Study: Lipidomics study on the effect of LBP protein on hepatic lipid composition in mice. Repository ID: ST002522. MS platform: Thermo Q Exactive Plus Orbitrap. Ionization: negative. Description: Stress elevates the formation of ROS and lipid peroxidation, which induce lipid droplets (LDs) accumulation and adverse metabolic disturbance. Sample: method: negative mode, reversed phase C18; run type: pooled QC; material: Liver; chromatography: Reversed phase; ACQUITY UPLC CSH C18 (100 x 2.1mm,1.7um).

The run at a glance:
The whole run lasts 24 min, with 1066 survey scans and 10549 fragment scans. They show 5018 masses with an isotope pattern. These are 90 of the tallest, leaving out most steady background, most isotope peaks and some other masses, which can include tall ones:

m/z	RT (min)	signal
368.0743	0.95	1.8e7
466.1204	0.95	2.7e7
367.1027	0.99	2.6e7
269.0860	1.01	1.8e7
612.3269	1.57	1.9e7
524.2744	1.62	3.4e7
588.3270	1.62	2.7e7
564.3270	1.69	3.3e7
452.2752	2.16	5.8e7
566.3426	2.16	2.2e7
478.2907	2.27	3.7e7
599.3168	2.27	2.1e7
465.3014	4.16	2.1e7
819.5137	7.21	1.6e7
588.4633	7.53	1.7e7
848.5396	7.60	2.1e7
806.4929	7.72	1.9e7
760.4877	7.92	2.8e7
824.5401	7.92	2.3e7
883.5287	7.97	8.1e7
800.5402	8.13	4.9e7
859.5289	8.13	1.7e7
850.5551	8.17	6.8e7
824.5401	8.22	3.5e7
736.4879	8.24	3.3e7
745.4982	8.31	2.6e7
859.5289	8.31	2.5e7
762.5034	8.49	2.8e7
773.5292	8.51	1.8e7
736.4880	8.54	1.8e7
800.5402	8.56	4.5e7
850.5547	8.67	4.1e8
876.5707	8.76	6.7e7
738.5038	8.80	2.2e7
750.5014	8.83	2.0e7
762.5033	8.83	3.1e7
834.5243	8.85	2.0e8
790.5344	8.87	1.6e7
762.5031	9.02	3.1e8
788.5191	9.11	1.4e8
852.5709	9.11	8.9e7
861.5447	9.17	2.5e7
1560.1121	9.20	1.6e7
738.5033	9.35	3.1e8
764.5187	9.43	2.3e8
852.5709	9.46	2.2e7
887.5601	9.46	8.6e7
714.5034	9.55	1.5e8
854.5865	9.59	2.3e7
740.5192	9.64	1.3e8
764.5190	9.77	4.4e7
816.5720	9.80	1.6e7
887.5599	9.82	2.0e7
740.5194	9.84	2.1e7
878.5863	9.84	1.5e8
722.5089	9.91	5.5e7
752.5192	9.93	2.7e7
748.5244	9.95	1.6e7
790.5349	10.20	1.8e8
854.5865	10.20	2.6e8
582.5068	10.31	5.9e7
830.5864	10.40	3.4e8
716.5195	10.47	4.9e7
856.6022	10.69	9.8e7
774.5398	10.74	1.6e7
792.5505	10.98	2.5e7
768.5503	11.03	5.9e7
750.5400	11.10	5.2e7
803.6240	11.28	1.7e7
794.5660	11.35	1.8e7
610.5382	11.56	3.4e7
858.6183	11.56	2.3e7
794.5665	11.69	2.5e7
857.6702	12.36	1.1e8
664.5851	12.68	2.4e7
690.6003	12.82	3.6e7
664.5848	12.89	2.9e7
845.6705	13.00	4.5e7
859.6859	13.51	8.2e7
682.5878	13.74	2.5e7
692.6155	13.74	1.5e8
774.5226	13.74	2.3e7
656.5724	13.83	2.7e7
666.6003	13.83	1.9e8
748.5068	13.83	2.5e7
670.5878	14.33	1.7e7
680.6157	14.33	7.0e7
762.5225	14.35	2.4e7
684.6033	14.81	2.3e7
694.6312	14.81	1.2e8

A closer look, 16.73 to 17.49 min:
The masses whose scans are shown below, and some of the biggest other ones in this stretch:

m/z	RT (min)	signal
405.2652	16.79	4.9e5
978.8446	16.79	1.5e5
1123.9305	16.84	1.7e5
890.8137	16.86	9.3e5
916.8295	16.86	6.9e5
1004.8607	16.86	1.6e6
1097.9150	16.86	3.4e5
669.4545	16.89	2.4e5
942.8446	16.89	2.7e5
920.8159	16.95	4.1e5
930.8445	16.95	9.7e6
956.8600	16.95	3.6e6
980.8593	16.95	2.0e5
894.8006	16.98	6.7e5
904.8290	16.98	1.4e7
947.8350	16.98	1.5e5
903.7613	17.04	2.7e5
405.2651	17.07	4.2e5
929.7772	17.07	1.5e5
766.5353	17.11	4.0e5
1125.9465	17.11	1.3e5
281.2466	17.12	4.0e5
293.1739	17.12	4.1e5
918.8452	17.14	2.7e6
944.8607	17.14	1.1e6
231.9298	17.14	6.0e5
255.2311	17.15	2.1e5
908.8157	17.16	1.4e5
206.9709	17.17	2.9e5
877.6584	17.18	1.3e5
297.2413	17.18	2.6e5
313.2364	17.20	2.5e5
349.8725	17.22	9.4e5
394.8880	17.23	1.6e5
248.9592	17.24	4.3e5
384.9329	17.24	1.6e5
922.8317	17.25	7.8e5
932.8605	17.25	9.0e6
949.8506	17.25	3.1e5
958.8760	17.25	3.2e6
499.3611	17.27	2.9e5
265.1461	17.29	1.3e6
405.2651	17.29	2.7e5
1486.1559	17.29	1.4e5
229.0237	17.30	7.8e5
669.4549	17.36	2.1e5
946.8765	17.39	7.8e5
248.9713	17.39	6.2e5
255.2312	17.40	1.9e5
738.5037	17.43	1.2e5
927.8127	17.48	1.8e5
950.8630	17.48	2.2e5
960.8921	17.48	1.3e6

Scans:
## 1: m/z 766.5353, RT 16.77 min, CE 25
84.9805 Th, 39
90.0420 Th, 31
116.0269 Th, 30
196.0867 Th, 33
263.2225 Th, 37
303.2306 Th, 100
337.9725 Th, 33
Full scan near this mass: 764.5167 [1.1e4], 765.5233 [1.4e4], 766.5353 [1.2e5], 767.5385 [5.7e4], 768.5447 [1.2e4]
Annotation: C43H77NO8P-; most likely C43H78NO8P as [M-H]-. No structure assigned. Class: Glycerophospholipids.

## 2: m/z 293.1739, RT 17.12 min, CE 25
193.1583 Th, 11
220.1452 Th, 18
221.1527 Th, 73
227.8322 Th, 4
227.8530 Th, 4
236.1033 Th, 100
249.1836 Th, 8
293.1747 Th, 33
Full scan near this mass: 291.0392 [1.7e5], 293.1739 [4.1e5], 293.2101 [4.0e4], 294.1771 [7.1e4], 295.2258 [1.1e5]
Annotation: Peaks explained: 249.1836 C16H25O2-, 221.1527 C14H21O2-, 193.1583 C13H21O-. The ion is C17H25O4-.

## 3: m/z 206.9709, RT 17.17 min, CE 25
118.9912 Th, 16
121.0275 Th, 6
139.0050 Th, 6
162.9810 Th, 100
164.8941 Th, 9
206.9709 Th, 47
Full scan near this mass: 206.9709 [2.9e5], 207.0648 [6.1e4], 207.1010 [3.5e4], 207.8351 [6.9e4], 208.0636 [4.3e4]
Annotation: Reads as inorganic or metal-containing ion. This scan alone may not settle the call.

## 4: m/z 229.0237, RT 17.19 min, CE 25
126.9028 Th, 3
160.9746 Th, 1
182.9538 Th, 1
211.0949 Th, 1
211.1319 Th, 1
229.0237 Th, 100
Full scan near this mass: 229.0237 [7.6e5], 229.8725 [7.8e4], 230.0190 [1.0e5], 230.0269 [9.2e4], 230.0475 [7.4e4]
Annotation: Reads as inorganic or metal-containing ion. This scan alone may not settle the call.

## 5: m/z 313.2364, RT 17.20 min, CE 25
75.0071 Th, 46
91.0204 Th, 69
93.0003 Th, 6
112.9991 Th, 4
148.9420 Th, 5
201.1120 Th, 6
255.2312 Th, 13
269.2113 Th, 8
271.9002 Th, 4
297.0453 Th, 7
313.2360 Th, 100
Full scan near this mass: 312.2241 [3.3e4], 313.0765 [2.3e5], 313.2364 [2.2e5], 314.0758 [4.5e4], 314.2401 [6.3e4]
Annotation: Peaks explained: 255.2312 C16H31O2-, 201.1120 C10H17O4-. Best ion formula, uncertain: C18H33O4-. The spectrum may be mixed.

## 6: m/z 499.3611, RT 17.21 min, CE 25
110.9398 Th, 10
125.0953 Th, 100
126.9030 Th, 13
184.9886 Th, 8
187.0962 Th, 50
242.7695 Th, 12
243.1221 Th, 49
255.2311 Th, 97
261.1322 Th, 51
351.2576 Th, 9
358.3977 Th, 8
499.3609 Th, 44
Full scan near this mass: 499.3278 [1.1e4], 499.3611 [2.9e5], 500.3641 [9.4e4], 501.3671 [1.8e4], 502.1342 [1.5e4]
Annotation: Fragments: 255.2311 C16H31O2-, 125.0953 C8H13O-. The ion is C28H51O7-.

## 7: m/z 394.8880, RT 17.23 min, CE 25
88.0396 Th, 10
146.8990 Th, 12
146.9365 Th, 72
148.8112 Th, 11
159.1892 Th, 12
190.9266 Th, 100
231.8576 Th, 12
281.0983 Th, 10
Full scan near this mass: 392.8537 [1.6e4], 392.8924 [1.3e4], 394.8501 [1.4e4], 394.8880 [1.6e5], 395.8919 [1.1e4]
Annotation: Reads as inorganic or metal-containing ion.

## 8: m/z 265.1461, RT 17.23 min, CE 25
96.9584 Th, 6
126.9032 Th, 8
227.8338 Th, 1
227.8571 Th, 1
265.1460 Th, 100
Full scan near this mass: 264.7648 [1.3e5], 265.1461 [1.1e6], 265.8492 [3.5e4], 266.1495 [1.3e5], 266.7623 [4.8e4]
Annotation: Best ion formula, uncertain: C12H25O4S-.

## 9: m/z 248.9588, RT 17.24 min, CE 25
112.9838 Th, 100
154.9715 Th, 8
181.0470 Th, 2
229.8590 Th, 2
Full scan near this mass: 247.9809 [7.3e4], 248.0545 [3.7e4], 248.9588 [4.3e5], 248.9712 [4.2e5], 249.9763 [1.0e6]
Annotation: Reads as inorganic or metal-containing ion. The spectrum may be mixed.

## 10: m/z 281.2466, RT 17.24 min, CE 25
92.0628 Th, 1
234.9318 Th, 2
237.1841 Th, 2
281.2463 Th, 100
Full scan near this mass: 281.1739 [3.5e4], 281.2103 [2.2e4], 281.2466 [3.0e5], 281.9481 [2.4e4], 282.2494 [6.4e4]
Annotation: Best ion formula, uncertain: C18H33O2-.

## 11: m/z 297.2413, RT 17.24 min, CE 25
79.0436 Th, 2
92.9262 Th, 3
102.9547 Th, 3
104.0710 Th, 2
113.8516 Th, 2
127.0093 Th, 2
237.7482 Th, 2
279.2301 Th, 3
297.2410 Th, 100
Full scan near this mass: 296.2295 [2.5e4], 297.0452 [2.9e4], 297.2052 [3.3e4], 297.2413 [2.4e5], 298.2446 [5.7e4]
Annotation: The ion is C18H33O3-. This scan alone may not settle the call.

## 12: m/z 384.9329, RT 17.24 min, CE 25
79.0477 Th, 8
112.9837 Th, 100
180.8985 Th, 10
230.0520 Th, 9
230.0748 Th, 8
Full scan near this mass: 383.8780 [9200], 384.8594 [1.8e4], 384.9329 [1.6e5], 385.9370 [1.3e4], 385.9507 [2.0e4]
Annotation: Reads as inorganic or metal-containing ion.

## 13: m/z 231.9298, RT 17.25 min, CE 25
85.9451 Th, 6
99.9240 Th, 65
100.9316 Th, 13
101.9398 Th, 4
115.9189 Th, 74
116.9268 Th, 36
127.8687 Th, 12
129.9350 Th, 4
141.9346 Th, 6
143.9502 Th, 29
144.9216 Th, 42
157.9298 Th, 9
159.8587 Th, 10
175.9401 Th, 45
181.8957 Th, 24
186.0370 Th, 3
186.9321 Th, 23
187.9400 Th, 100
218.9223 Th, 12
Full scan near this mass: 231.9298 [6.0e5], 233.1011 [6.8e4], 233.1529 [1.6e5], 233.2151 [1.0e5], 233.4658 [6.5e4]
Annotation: Reads as inorganic or metal-containing ion.

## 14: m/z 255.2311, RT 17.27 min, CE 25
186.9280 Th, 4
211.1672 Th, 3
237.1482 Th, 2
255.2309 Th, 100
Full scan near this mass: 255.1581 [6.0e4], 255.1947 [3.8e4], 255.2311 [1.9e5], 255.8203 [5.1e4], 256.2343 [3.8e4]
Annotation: Best ion formula, uncertain: C16H31O2-. This scan alone may not settle the call.

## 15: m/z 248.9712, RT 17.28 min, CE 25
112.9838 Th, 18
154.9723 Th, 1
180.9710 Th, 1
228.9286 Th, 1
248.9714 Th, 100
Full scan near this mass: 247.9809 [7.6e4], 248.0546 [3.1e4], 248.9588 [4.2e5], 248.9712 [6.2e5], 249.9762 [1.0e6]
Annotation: Reads as inorganic or metal-containing ion. This scan alone may not settle the call.

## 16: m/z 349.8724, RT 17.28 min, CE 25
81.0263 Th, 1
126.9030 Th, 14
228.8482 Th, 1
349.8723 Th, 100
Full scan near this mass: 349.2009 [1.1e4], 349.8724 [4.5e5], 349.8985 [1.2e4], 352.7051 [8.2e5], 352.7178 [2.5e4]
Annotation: Reads as inorganic or metal-containing ion. This scan alone may not settle the call.

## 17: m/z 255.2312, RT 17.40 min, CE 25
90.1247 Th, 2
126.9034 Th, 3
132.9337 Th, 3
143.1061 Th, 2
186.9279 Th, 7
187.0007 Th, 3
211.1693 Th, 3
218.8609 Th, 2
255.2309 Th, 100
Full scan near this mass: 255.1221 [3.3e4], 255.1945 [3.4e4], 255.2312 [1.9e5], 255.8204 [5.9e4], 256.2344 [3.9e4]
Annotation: Assigned product ions: 211.1693 C13H23O2-, 143.1061 C8H15O2-. Best ion formula, uncertain: C16H31O2-.

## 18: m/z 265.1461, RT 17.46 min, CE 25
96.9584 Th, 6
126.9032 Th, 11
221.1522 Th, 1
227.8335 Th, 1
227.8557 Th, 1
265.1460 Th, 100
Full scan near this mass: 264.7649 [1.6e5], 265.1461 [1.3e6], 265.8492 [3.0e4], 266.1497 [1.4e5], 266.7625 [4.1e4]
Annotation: Best ion formula, uncertain: C12H25O4S-.

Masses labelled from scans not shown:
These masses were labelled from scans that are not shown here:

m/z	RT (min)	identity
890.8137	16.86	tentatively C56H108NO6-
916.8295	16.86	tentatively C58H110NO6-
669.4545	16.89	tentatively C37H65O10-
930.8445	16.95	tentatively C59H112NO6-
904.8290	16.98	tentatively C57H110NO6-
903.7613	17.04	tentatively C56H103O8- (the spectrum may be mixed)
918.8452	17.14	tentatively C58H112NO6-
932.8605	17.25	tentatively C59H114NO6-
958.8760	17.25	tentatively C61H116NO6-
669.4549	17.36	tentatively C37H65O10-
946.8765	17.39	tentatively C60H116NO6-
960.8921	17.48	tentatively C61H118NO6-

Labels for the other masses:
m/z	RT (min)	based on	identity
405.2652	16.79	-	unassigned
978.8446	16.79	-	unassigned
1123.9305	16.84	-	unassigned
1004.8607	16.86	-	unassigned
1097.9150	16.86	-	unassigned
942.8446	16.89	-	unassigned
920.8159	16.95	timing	probably [M+Cl]- of the molecule that gives 930.8445 (tentatively C58H111NO4)
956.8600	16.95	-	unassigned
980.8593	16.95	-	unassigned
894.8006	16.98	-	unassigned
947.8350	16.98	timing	probably [M+NO3]- of the molecule that gives 930.8445 (tentatively C58H111NO4)
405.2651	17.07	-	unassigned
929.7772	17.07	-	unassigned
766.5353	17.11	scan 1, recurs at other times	probably C43H78NO8P [M-H]- (perhaps background, or a peak's tail)
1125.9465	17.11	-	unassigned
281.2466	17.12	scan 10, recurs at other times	tentatively C18H33O2- (perhaps background, or a peak's tail)
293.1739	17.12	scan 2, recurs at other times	C17H25O4- (perhaps background, or a peak's tail)
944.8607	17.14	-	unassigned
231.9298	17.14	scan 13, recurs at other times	probably an inorganic or metal-containing ion (perhaps background, or a peak's tail)
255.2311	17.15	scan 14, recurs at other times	tentatively C16H31O2- (perhaps background, or a peak's tail)
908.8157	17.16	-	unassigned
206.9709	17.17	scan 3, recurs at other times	probably an inorganic or metal-containing ion (perhaps background, or a peak's tail)
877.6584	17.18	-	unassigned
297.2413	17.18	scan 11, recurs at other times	probably C18H33O3- (perhaps background, or a peak's tail)
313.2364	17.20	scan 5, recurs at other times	tentatively C18H33O4- (the spectrum may be mixed) (perhaps background, or a peak's tail)
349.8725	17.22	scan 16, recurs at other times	probably an inorganic or metal-containing ion (perhaps background, or a peak's tail)
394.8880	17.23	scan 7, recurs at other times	probably an inorganic or metal-containing ion (perhaps background, or a peak's tail)
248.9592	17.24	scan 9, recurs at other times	probably an inorganic or metal-containing ion (perhaps background, or a peak's tail)
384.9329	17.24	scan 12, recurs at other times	probably an inorganic or metal-containing ion (perhaps background, or a peak's tail)
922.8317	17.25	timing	probably [M+Cl]- of the molecule that gives 932.8605 (tentatively C58H113NO4)
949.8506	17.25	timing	probably [M+NO3]- of the molecule that gives 932.8605 (tentatively C58H113NO4)
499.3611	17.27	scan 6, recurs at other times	C28H51O7- (perhaps background, or a peak's tail)
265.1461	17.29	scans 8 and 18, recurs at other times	tentatively C12H25O4S- (perhaps background, or a peak's tail)
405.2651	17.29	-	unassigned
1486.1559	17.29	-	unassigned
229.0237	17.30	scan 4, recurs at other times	probably an inorganic or metal-containing ion (perhaps background, or a peak's tail)
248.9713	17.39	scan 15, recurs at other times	probably an inorganic or metal-containing ion (perhaps background, or a peak's tail)
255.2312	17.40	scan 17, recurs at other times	tentatively C16H31O2- (perhaps background, or a peak's tail)
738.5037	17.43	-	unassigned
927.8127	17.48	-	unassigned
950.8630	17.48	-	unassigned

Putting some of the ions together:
- At 16.95 min, 3 masses probably come from one molecule, C58H111NO4: 930.8445 [M+HCOO]-, 920.8159 [M+Cl]- and 947.8350 [M+NO3]-.
- At 17.25 min, 3 masses probably come from one molecule, C58H113NO4: 932.8605 [M+HCOO]-, 922.8317 [M+Cl]- and 949.8506 [M+NO3]-.